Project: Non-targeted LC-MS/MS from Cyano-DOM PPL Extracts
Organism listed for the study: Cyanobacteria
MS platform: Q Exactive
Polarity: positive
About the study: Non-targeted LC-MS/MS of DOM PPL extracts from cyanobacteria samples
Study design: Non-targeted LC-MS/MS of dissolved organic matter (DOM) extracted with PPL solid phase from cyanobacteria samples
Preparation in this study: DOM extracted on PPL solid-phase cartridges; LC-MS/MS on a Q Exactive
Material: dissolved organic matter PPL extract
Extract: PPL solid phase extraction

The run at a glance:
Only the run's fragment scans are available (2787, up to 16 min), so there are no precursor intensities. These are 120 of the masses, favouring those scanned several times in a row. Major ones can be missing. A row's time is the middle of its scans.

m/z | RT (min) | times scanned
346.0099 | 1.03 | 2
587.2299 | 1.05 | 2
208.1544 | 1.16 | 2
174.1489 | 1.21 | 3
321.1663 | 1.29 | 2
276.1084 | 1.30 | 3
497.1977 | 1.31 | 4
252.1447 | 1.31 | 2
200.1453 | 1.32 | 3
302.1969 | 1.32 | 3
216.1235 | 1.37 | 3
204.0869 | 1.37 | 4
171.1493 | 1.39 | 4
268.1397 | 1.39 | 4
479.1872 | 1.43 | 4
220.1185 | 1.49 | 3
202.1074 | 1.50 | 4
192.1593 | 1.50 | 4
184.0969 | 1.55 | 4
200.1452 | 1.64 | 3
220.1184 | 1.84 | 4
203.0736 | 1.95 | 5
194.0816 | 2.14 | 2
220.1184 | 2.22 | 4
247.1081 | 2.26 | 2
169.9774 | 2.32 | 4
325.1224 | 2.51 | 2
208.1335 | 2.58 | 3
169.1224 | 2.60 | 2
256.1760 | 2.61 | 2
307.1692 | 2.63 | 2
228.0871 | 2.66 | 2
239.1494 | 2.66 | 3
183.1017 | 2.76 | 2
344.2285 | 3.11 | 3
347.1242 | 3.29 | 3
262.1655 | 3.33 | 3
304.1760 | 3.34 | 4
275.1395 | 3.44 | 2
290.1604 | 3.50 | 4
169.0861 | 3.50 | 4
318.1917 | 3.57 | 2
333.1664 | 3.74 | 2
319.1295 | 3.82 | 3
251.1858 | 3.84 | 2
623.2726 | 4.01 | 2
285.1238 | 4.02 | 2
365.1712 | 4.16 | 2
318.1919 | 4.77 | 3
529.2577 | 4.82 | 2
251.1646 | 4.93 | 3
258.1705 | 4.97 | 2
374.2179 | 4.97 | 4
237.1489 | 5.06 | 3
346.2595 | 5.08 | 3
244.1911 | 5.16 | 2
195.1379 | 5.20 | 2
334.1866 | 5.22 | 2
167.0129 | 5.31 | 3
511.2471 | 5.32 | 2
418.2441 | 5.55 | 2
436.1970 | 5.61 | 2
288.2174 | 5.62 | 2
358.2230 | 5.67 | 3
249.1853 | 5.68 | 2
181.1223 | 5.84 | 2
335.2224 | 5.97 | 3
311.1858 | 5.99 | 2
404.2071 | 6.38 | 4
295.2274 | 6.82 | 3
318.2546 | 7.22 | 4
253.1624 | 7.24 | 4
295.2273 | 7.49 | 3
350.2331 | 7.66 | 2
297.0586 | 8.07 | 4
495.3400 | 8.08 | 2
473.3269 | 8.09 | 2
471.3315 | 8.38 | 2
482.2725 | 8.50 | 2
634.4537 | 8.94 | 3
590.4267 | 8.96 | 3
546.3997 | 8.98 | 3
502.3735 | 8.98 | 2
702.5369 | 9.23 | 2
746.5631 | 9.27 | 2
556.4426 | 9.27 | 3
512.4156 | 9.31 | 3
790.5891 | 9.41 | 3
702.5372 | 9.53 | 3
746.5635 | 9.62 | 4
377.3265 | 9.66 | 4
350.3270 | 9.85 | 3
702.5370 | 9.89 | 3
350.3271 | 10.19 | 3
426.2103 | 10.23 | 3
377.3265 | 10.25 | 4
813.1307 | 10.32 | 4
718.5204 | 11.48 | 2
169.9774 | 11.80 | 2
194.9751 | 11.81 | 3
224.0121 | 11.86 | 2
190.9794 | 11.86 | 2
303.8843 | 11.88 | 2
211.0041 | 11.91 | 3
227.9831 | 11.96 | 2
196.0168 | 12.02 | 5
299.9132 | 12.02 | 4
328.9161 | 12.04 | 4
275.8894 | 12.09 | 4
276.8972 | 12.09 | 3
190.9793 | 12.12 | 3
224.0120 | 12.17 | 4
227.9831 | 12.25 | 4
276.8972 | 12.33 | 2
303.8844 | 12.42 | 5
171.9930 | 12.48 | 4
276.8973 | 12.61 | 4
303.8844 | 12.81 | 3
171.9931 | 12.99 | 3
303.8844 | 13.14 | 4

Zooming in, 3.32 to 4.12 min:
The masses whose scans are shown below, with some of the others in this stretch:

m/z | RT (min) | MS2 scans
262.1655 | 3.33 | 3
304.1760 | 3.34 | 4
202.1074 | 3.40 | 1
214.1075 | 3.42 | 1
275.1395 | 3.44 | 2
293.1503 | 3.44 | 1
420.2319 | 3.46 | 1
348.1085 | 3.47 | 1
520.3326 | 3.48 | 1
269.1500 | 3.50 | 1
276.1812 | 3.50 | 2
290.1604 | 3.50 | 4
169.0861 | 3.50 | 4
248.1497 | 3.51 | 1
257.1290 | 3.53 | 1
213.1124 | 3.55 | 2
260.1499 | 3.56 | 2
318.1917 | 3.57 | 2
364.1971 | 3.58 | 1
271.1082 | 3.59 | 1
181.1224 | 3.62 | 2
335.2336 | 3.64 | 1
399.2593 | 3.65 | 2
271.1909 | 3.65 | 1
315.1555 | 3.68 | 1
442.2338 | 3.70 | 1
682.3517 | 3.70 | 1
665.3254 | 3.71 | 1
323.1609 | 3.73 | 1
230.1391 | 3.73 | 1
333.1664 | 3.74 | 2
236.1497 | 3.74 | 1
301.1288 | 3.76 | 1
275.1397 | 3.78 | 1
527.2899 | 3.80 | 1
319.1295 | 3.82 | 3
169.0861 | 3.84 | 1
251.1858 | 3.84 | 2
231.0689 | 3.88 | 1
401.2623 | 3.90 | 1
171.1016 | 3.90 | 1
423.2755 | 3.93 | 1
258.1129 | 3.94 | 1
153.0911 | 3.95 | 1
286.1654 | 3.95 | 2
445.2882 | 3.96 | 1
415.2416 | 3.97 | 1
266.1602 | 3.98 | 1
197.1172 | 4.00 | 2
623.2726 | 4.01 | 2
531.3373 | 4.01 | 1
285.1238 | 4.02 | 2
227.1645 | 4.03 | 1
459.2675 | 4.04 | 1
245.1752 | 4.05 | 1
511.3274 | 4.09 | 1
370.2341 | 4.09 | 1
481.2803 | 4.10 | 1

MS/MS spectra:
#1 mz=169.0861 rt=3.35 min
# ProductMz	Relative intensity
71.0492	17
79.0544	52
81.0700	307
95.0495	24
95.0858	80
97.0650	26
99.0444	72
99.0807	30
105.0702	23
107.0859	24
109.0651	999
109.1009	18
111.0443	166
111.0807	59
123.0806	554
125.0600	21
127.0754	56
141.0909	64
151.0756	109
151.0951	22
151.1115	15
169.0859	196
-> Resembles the [M+H-H2O]+ spectrum of 3-hydroxy-4,6-nonadienoic acid (CCC=CC=CC(O)CC(=O)O, m/z 153.0910); the precursor differs by +O. 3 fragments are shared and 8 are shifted. Ion formula C9H13O3+. The scaffold is a hypothesis.
Annotated peaks: 71.0492 C4H7O+ (loss of C5H6O2) | 79.0544 C6H7+ (loss of C3H6O3) | 81.0700 C6H9+ (loss of C3H4O3) | 95.0495 C6H7O+ (loss of C3H6O2) | 97.0650 C6H9O+ (loss of C3H4O2) | 99.0444 C5H7O2+ (loss of C4H6O) | 105.0702 C8H9+ (loss of CH2O2 + H2O) | 107.0859 C8H11+ (loss of CH2O3) | 109.0651 C7H9O+ (loss of C2H4O2) | 111.0443 C6H7O2+ (loss of C3H6O) | 111.0807 C7H11O+ (loss of C2H2O2) | 123.0806 C8H11O+ (loss of CH2O2) | 125.0600 C7H9O2+ (loss of C2H4O) | 127.0754 C7H11O2+ (loss of C2H2O) | 151.0756 C9H11O2+ (loss of H2O) | 169.0859 C9H13O3+ precursor

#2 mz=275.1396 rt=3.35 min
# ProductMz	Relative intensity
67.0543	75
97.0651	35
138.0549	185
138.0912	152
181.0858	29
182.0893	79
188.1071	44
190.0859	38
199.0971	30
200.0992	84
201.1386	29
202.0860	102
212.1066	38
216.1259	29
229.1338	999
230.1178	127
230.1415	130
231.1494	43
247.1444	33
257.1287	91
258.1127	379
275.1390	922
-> Likely formula C15H18N2O3 ([M+H]+, ion C15H19N2O3+).
Annotated peaks: 67.0543 C5H7+ | 138.0549 C7H8NO2+ | 138.0912 C8H12NO+ | 188.1071 C12H14NO+ (loss of C3H5NO2) | 202.0860 C12H12NO2+ (loss of C3H7NO) | 229.1338 C14H17N2O+ (loss of CH2O2) | 230.1178 C14H16NO2+ (loss of CH3NO) | 230.1415 C14H18N2O+• | 231.1494 C14H19N2O+ (loss of CO2) | 257.1287 C15H17N2O2+ (loss of H2O) | 258.1127 C15H16NO3+ (loss of NH3) | 275.1390 C15H19N2O3+ precursor

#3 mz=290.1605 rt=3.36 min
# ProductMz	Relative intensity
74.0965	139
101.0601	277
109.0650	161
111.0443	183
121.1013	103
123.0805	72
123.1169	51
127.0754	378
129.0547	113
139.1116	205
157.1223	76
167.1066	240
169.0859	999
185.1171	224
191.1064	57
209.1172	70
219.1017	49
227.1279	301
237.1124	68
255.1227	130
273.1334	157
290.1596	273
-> Ion formula C13H24NO6+; adduct and structure open.
Annotated peaks: 101.0601 C5H9O2+ | 109.0650 C7H9O+ | 111.0443 C6H7O2+ | 121.1013 C9H13+ | 123.0805 C8H11O+ | 123.1169 C9H15+ | 127.0754 C7H11O2+ | 129.0547 C6H9O3+ | 139.1116 C9H15O+ | 157.1223 C9H17O2+ | 167.1066 C10H15O2+ | 169.0859 C9H13O3+ | 185.1171 C10H17O3+ | 191.1064 C12H15O2+ | 209.1172 C12H17O3+ | 219.1017 C13H15O3+ | 227.1279 C12H19O4+ (loss of CH5NO2) | 237.1124 C13H17O4+ (loss of 2 H2O + NH3) | 255.1227 C13H19O5+ (loss of H2O + NH3) | 273.1334 C13H21O6+ (loss of NH3) | 290.1596 C13H24NO6+ precursor

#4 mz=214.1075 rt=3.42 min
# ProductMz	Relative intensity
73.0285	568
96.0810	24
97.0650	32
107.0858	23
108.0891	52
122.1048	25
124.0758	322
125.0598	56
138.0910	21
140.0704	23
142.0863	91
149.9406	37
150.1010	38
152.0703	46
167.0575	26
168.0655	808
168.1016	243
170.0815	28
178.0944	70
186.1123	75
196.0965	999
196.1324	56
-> Likely formula C10H15NO4 ([M+H]+, ion C10H16NO4+).
Annotated peaks: 73.0285 C3H5O2+ | 124.0758 C7H10NO+ (loss of C3H6O3) | 125.0598 C7H9O2+ (loss of C3H7NO2) | 142.0863 C7H12NO2+ (loss of C3H4O2) | 152.0703 C8H10NO2+ (loss of C2H6O2) | 168.0655 C8H10NO3+ (loss of C2H6O) | 168.1016 C9H14NO2+ (loss of CH2O2) | 186.1123 C9H16NO3+ (loss of CO) | 196.0965 C10H14NO3+ (loss of H2O)

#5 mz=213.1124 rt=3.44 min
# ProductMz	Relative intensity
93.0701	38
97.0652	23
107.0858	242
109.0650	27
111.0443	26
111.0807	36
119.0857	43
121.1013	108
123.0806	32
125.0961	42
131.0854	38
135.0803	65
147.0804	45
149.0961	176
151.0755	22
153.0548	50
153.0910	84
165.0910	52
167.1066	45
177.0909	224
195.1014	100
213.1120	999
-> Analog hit: 7,8-dihydroxy-3,5,7-trimethyl-8,8a-dihydro-1H-isochromen-6(7H)-one | CC1=CC2=C(C)C(=O)C(C)(O)C(O)C2CO1 | [M+H]+ | delta -12.0000 | -C. (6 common, 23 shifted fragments) Ion C11H17O4+, neutral C11H16O4. Treat the relationship as a lead only.
Annotated peaks: 93.0701 C7H9+ | 97.0652 C6H9O+ | 107.0858 C8H11+ | 109.0650 C7H9O+ | 111.0807 C7H11O+ | 119.0857 C9H11+ (loss of C2H6O4) | 121.1013 C9H13+ (loss of C2H4O4) | 123.0806 C8H11O+ (loss of C3H6O3) | 125.0961 C8H13O+ (loss of C3H4O3) | 131.0854 C10H11+ | 135.0803 C9H11O+ (loss of C2H6O3) | 147.0804 C10H11O+ | 149.0961 C10H13O+ (loss of CH2O2 + H2O) | 151.0755 C9H11O2+ (loss of C2H6O2) | 153.0910 C9H13O2+ (loss of C2H4O2) | 165.0910 C10H13O2+ (loss of CH4O2) | 167.1066 C10H15O2+ (loss of CH2O2) | 177.0909 C11H13O2+ (loss of 2 H2O) | 195.1014 C11H15O3+ (loss of H2O) | 213.1120 C11H17O4+ precursor

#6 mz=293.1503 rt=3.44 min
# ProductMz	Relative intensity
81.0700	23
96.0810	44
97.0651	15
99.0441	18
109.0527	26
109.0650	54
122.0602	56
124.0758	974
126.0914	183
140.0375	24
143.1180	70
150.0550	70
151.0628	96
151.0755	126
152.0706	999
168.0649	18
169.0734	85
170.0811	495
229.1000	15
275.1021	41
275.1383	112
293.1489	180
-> Ion formula C15H21N2O4+; adduct and structure open.
Annotated peaks: 96.0810 C6H10N+ | 109.0650 C7H9O+ | 122.0602 C7H8NO+ | 124.0758 C7H10NO+ | 126.0914 C7H12NO+ | 143.1180 C7H15N2O+ | 150.0550 C8H8NO2+ | 151.0755 C9H11O2+ | 152.0706 C8H10NO2+ | 170.0811 C8H12NO3+ | 275.1383 C15H19N2O3+ (loss of H2O) | 293.1489 C15H21N2O4+ precursor

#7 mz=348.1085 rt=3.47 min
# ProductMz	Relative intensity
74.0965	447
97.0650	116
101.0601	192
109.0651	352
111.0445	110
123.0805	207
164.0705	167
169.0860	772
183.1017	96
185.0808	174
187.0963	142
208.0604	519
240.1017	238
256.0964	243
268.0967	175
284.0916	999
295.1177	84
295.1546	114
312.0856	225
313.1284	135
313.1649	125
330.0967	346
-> Likely formula C17H17NO7 ([M+H]+, ion C17H18NO7+).
Annotated peaks: 97.0650 C6H9O+ | 101.0601 C5H9O2+ | 109.0651 C7H9O+ | 111.0445 C6H7O2+ | 123.0805 C8H11O+ | 164.0705 C9H10NO2+ | 169.0860 C9H13O3+ | 185.0808 C9H13O4+ | 208.0604 C10H10NO4+ | 240.1017 C15H14NO2+ | 256.0964 C15H14NO3+ (loss of C2H4O4) | 268.0967 C16H14NO3+ (loss of CH4O4) | 284.0916 C16H14NO4+ (loss of CH2O2 + H2O) | 312.0856 C17H14NO5+ (loss of 2 H2O) | 330.0967 C17H16NO6+ (loss of H2O)

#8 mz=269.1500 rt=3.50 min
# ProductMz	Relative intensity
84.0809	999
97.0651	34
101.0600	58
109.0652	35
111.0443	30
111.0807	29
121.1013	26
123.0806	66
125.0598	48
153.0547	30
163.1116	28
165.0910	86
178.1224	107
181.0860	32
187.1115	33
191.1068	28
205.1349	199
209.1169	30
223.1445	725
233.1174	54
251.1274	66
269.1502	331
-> Likely formula C13H20N2O4 ([M+H]+, ion C13H21N2O4+). Class: Carboxylic acids and derivatives.
Chance of each structure for C13H20N2O4 [M+H]+: C#CC1CCOC1C(=O)NCCCCC(N)C(=O)O (10%) | not listed (90%)
Annotated peaks: 84.0809 C5H10N+ | 101.0600 C5H9O2+ | 123.0806 C8H11O+ | 125.0598 C7H9O2+ | 165.0910 C10H13O2+ | 178.1224 C11H16NO+ (loss of C2H5NO3) | 223.1445 C12H19N2O2+ (loss of CH2O2) | 269.1502 C13H21N2O4+ precursor

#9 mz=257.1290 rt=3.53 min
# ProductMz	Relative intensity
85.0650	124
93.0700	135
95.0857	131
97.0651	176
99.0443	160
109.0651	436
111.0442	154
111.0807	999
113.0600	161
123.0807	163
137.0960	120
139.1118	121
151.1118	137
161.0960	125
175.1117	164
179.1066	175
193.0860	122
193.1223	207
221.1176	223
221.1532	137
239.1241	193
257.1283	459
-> Precursor loses HCl to 221.1532. Fragments with one fitting formula: 123.0807 C8H11O+, 113.0600 C6H9O2+, 111.0807 C7H11O+, 109.0651 C7H9O+, 99.0443 C5H7O2+, 97.0651 C6H9O+, 95.0857 C7H11+, 93.0700 C7H9+, 85.0650 C5H9O+. Ranked ion formulas (unconfirmed): C15H17N2O2+ 0.48. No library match.

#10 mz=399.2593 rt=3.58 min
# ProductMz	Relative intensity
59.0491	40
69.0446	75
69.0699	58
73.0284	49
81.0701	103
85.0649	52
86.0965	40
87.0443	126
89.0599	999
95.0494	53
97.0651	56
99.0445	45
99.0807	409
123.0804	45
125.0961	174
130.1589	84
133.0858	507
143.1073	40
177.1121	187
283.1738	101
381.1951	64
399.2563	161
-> Likely formula C18H38O9 ([M+H]+, ion C18H39O9+). Class: Organooxygen compounds.
Chance of each structure for C18H38O9 [M+H]+: CCC(CO)(COCCOCCOCCO)COCCOCCOCCO (in silico) (8%) | CCC(COCCOCCO)(COCCOCCO)COCCOCCO (5%) | not listed (87%)
Annotated peaks: 59.0491 C3H7O+ | 69.0699 C5H9+ | 73.0284 C3H5O2+ | 81.0701 C6H9+ | 85.0649 C5H9O+ | 87.0443 C4H7O2+ | 89.0599 C4H9O2+ | 95.0494 C6H7O+ | 97.0651 C6H9O+ | 99.0445 C5H7O2+ | 99.0807 C6H11O+ | 123.0804 C8H11O+ | 125.0961 C8H13O+ | 133.0858 C6H13O3+ | 143.1073 C8H15O2+ | 177.1121 C8H17O4+ | 283.1738 C12H27O7+ | 399.2563 C18H39O9+ precursor

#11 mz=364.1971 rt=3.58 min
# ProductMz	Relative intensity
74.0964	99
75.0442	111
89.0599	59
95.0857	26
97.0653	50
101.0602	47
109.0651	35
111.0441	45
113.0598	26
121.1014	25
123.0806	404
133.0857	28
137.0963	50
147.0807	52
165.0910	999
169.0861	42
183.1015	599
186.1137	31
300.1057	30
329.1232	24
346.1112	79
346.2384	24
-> Likely formula C16H26O8 ([M+NH4]+, ion C16H30NO8+).
Annotated peaks: 75.0442 C3H7O2+ | 89.0599 C4H9O2+ | 97.0653 C6H9O+ | 101.0602 C5H9O2+ | 111.0441 C6H7O2+ | 123.0806 C8H11O+ | 137.0963 C9H13O+ | 147.0807 C10H11O+ | 165.0910 C10H13O2+ | 169.0861 C9H13O3+ | 183.1015 C10H15O3+

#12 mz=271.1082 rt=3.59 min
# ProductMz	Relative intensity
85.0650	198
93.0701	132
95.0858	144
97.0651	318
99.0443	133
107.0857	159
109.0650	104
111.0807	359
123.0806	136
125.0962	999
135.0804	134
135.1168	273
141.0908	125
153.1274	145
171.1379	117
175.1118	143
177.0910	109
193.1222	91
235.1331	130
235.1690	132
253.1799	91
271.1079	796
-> Ranked ion formulas (unconfirmed): C15H15N2O3+ 0.52; C13H20O4P+ 0.13. If right, neutral C15H14N2O3, [M+H]+. Assuming C15H15N2O3+: peaks explained: 177.0910 C11H13O2+, 175.1118 C12H15O+, 135.0804 C9H11O+, 123.0806 C8H11O+, 111.0807 C7H11O+, 109.0650 C7H9O+, 107.0857 C8H11+, 99.0443 C5H7O2+, 97.0651 C6H9O+, 95.0858 C7H11+, 93.0701 C7H9+, 85.0650 C5H9O+. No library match.

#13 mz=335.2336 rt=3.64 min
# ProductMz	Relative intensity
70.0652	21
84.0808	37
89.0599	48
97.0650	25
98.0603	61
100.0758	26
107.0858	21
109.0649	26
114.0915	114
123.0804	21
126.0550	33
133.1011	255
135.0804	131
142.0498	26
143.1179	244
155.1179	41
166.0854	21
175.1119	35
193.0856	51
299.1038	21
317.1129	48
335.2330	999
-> Likely formula C19H30N2O3 ([M+H]+, ion C19H31N2O3+).
Annotated peaks: 70.0652 C4H8N+ | 84.0808 C5H10N+ | 97.0650 C6H9O+ | 98.0603 C5H8NO+ | 100.0758 C5H10NO+ | 107.0858 C8H11+ | 109.0649 C7H9O+ | 114.0915 C6H12NO+ | 123.0804 C8H11O+ | 126.0550 C6H8NO2+ | 133.1011 C10H13+ | 135.0804 C9H11O+ | 142.0498 C6H8NO3+ | 143.1179 C7H15N2O+ | 155.1179 C8H15N2O+ | 166.0854 C9H12NO2+ | 175.1119 C12H15O+ | 193.0856 C11H13O3+ | 335.2330 C19H31N2O3+ precursor

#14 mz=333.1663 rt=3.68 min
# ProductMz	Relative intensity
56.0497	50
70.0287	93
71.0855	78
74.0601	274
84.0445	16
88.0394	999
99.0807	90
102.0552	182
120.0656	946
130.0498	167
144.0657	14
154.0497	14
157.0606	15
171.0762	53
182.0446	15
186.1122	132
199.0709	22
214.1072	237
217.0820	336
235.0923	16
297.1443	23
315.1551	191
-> Likely formula C14H24N2O7 ([M+H]+, ion C14H25N2O7+). Class: Carboxylic acids and derivatives.
Chance of each structure for C14H24N2O7 [M+H]+: CCCCCC(=O)NC(CC(=O)O)C(=O)NC(C(=O)O)C(C)O (in silico) (19%) | not listed (81%)
Annotated peaks: 56.0497 C3H6N+ | 70.0287 C3H4NO+ | 71.0855 C5H11+ | 74.0601 C3H8NO+ | 88.0394 C3H6NO2+ | 99.0807 C6H11O+ | 102.0552 C4H8NO2+ | 120.0656 C4H10NO3+ | 130.0498 C5H8NO3+ | 171.0762 C7H11N2O3+ | 186.1122 C9H16NO3+ | 214.1072 C10H16NO4+ | 217.0820 C8H13N2O5+ | 315.1551 C14H23N2O6+ (loss of H2O)

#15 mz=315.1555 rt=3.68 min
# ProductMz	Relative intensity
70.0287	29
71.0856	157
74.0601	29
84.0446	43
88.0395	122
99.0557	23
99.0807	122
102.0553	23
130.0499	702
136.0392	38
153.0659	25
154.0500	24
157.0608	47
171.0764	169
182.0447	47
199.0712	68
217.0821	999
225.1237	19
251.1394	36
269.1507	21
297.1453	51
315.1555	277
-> Elutes with scan 14, and the two masses fit one molecule, C14H24N2O7, as [M+H]+ there and [M+H-H2O]+ here. The ion is then C14H23N2O6+.
Annotated peaks: 71.0856 C5H11+ | 84.0446 C4H6NO+ | 88.0395 C3H6NO2+ | 99.0807 C6H11O+ | 130.0499 C5H8NO3+ | 157.0608 C6H9N2O3+ | 171.0764 C7H11N2O3+ | 182.0447 C8H8NO4+ | 199.0712 C8H11N2O4+ | 217.0821 C8H13N2O5+ (loss of C6H10O) | 297.1453 C14H21N2O5+ (loss of H2O) | 315.1555 C14H23N2O6+ precursor

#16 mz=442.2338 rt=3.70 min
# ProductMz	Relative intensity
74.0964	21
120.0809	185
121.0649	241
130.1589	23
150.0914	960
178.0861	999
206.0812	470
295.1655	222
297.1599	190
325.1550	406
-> Likely formula C24H31N3O5 ([M+H]+, ion C24H32N3O5+). Class: Carboxylic acids and derivatives.
Annotated peaks: 120.0809 C8H10N+ | 121.0649 C8H9O+ | 150.0914 C9H12NO+ | 178.0861 C10H12NO2+ | 206.0812 C11H12NO3+ | 295.1655 C15H23N2O4+ | 297.1599 C18H21N2O2+ | 325.1550 C19H21N2O3+

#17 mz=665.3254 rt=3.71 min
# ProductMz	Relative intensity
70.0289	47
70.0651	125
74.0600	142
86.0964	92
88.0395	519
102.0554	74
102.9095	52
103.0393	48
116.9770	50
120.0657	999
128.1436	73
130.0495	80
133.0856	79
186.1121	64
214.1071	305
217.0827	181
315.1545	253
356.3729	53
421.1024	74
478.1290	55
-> Comes out with scan 14, and together they fit one molecule, C14H24N2O7, as [M+H]+ there and [2M+H]+ here. So this ion is probably C28H49N4O14+.
Annotated peaks: 70.0289 C3H4NO+ | 70.0651 C4H8N+ | 74.0600 C3H8NO+ | 86.0964 C5H12N+ | 88.0395 C3H6NO2+ | 102.0554 C4H8NO2+ | 103.0393 C4H7O3+ | 120.0657 C4H10NO3+ | 128.1436 C8H18N+ | 130.0495 C5H8NO3+ | 133.0856 C6H13O3+ | 186.1121 C9H16NO3+ | 214.1071 C10H16NO4+ | 217.0827 C8H13N2O5+ | 315.1545 C14H23N2O6+ | 478.1290 C17H24N3O13+

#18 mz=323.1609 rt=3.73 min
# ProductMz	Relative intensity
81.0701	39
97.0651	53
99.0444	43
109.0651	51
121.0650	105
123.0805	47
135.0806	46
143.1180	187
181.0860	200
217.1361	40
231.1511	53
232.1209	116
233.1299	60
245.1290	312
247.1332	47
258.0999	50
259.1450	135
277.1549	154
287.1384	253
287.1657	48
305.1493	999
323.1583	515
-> Likely formula C16H22N2O5 ([M+H]+, ion C16H23N2O5+).
Annotated peaks: 97.0651 C6H9O+ | 99.0444 C5H7O2+ | 109.0651 C7H9O+ | 121.0650 C8H9O+ | 123.0805 C8H11O+ | 135.0806 C9H11O+ | 143.1180 C7H15N2O+ | 181.0860 C10H13O3+ | 232.1209 C13H16N2O2+• | 233.1299 C13H17N2O2+ (loss of C3H6O3) | 245.1290 C14H17N2O2+ (loss of C2H6O3) | 259.1450 C15H19N2O2+ (loss of CH2O2 + H2O) | 277.1549 C15H21N2O3+ (loss of CH2O2) | 287.1384 C16H19N2O3+ (loss of 2 H2O) | 305.1493 C16H21N2O4+ (loss of H2O) | 323.1583 C16H23N2O5+ precursor

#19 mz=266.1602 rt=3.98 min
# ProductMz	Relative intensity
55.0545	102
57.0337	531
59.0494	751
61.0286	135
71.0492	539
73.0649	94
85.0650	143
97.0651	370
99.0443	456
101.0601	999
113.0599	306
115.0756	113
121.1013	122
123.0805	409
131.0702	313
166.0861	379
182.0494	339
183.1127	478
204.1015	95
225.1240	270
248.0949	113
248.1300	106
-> Ion formula C11H24NO6+; adduct and structure open.
Annotated peaks: 55.0545 C4H7+ | 57.0337 C3H5O+ | 59.0494 C3H7O+ | 61.0286 C2H5O2+ | 71.0492 C4H7O+ | 73.0649 C4H9O+ | 85.0650 C5H9O+ | 97.0651 C6H9O+ | 99.0443 C5H7O2+ | 101.0601 C5H9O2+ | 113.0599 C6H9O2+ | 115.0756 C6H11O2+ | 121.1013 C9H13+ | 123.0805 C8H11O+ | 131.0702 C6H11O3+ | 166.0861 C9H12NO2+

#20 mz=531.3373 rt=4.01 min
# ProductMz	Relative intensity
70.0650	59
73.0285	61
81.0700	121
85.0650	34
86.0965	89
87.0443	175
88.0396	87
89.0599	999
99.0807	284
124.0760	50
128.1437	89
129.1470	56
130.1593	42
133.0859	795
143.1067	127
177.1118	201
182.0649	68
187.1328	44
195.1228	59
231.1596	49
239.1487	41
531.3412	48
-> Ion formula C24H51O12+; adduct and structure open. Class: Organooxygen compounds.
Annotated peaks: 73.0285 C3H5O2+ | 81.0700 C6H9+ | 87.0443 C4H7O2+ | 89.0599 C4H9O2+ | 99.0807 C6H11O+ | 133.0859 C6H13O3+ | 143.1067 C8H15O2+ | 177.1118 C8H17O4+ | 187.1328 C10H19O3+ | 195.1228 C8H19O5+ | 231.1596 C12H23O4+ | 239.1487 C10H23O6+ | 531.3412 C24H51O12+ precursor

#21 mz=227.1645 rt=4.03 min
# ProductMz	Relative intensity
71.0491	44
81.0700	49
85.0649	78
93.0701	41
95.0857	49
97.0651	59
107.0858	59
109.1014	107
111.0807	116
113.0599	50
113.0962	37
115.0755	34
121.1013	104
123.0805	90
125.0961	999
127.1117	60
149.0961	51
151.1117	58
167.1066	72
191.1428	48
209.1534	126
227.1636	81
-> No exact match. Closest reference: 10-Hydroxydecanoic acid, O=C(O)CCCCCCCCCO ([M+H-H2O]+ 171.1380), shifted by +56.0262 (+C3H4O). 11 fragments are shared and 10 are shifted. That gives C13H23O3+. The link is tentative.
Annotated peaks: 71.0491 C4H7O+ | 81.0700 C6H9+ | 85.0649 C5H9O+ | 93.0701 C7H9+ | 95.0857 C7H11+ | 97.0651 C6H9O+ | 107.0858 C8H11+ | 109.1014 C8H13+ | 111.0807 C7H11O+ | 113.0599 C6H9O2+ | 113.0962 C7H13O+ | 115.0755 C6H11O2+ | 123.0805 C8H11O+ | 125.0961 C8H13O+ | 127.1117 C8H15O+ | 149.0961 C10H13O+ | 151.1117 C10H15O+ (loss of C3H8O2) | 167.1066 C10H15O2+ (loss of C3H8O) | 191.1428 C13H19O+ (loss of 2 H2O) | 209.1534 C13H21O2+ (loss of H2O) | 227.1636 C13H23O3+ precursor

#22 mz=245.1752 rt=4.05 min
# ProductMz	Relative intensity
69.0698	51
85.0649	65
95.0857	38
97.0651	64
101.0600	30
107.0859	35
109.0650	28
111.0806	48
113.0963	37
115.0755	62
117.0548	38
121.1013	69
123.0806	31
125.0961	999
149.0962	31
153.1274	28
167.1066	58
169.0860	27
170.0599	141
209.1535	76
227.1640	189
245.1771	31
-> Likely formula C13H24O4 ([M+H]+, ion C13H25O4+).
Annotated peaks: 69.0698 C5H9+ | 85.0649 C5H9O+ | 97.0651 C6H9O+ | 111.0806 C7H11O+ | 115.0755 C6H11O2+ | 121.1013 C9H13+ | 125.0961 C8H13O+ | 167.1066 C10H15O2+ | 209.1535 C13H21O2+ (loss of 2 H2O) | 227.1640 C13H23O3+ (loss of H2O) | 245.1771 C13H25O4+ precursor

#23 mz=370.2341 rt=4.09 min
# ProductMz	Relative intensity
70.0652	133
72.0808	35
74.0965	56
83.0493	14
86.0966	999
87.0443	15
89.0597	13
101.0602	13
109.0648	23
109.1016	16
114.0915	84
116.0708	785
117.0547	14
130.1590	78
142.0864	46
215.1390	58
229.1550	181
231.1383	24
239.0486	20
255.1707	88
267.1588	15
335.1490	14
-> Likely formula C18H31N3O5 ([M+H]+, ion C18H32N3O5+). Class: Carboxylic acids and derivatives.
Annotated peaks: 70.0652 C4H8N+ | 74.0965 C4H12N+ | 86.0966 C5H12N+ | 114.0915 C6H12NO+ | 116.0708 C5H10NO2+ | 130.1590 C8H20N+ | 142.0864 C7H12NO2+ | 215.1390 C10H19N2O3+ | 229.1550 C11H21N2O3+ | 255.1707 C13H23N2O3+

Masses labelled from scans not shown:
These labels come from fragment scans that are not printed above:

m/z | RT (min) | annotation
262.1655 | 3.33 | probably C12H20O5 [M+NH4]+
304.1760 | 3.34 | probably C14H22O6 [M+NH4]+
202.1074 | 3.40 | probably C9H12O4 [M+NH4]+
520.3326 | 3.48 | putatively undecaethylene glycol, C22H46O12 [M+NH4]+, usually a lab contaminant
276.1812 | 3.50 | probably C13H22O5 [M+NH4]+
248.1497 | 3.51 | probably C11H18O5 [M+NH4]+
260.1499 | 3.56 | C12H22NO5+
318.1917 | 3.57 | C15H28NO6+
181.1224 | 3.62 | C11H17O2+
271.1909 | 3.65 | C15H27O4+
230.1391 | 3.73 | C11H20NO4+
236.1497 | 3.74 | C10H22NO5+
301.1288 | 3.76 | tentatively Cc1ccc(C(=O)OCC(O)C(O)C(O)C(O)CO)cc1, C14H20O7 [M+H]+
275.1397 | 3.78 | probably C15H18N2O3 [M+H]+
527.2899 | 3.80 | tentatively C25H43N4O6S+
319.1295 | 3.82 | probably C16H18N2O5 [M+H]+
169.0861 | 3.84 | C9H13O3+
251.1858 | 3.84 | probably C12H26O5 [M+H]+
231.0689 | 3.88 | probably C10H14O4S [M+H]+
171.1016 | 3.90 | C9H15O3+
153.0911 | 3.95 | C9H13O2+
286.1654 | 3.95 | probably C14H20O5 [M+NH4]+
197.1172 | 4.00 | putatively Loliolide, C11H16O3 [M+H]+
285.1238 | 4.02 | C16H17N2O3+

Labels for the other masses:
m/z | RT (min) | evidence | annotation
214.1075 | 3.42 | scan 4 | probably C10H15NO4 [M+H]+
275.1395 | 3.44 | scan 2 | probably C15H18N2O3 [M+H]+
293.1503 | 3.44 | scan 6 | C15H21N2O4+
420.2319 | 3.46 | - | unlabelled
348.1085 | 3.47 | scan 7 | probably C17H17NO7 [M+H]+
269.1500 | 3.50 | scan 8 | probably C13H20N2O4 [M+H]+
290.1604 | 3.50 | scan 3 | C13H24NO6+
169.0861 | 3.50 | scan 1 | C9H13O3+
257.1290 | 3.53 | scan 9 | unlabelled
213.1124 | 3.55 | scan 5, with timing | probably [M+H-H2O]+ of the molecule that gives 248.1497 (C11H18O5)
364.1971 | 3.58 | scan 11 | probably C16H26O8 [M+NH4]+
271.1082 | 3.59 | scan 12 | unlabelled
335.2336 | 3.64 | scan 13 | probably C19H30N2O3 [M+H]+
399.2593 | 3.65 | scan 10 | probably C18H38O9 [M+H]+
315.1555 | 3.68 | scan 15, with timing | probably [M+H-H2O]+ of the molecule that gives 333.1664 (C14H24N2O7)
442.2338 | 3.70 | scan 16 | probably C24H31N3O5 [M+H]+
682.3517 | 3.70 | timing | probably [2M+NH4]+ of the molecule that gives 333.1664 (C14H24N2O7)
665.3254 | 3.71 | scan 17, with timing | probably [2M+H]+ of the molecule that gives 333.1664 (C14H24N2O7)
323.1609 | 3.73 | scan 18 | probably C16H22N2O5 [M+H]+
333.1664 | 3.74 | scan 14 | probably C14H24N2O7 [M+H]+
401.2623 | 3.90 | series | probably a PEG-type polymer or detergent, in a series 44.026 Da apart in neutral mass
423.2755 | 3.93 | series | probably a PEG-type polymer or detergent, in a series 44.026 Da apart in neutral mass
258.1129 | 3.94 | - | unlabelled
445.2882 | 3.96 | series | probably a PEG-type polymer or detergent, in a series 44.026 Da apart in neutral mass
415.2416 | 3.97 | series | probably a PEG-type polymer or detergent, in a series 44.026 Da apart in neutral mass
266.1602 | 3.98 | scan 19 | C11H24NO6+
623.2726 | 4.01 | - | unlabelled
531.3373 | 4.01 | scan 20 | C24H51O12+
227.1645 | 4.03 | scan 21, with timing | probably [M+H-H2O]+ of the molecule that gives 245.1752 (C13H24O4)
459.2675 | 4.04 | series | probably a PEG-type polymer or detergent, in a series 44.026 Da apart in neutral mass
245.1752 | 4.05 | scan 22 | probably C13H24O4 [M+H]+
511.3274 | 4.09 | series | probably a PEG-type polymer or detergent, in a series 44.026 Da apart in neutral mass
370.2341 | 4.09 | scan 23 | probably C18H31N3O5 [M+H]+
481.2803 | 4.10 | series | probably a PEG-type polymer or detergent, in a series 44.026 Da apart in neutral mass

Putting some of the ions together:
- At 3.51 min, 2 masses probably come from one molecule, C11H18O5: 248.1497 [M+NH4]+ and 213.1124 [M+H-H2O]+.
- At 3.74 min, 4 masses probably come from one molecule, C14H24N2O7: 333.1664 [M+H]+, 315.1555 [M+H-H2O]+, 665.3254 [2M+H]+ and 682.3517 [2M+NH4]+.
- At 4.05 min, 2 masses probably come from one molecule, C13H24O4: 245.1752 [M+H]+ and 227.1645 [M+H-H2O]+.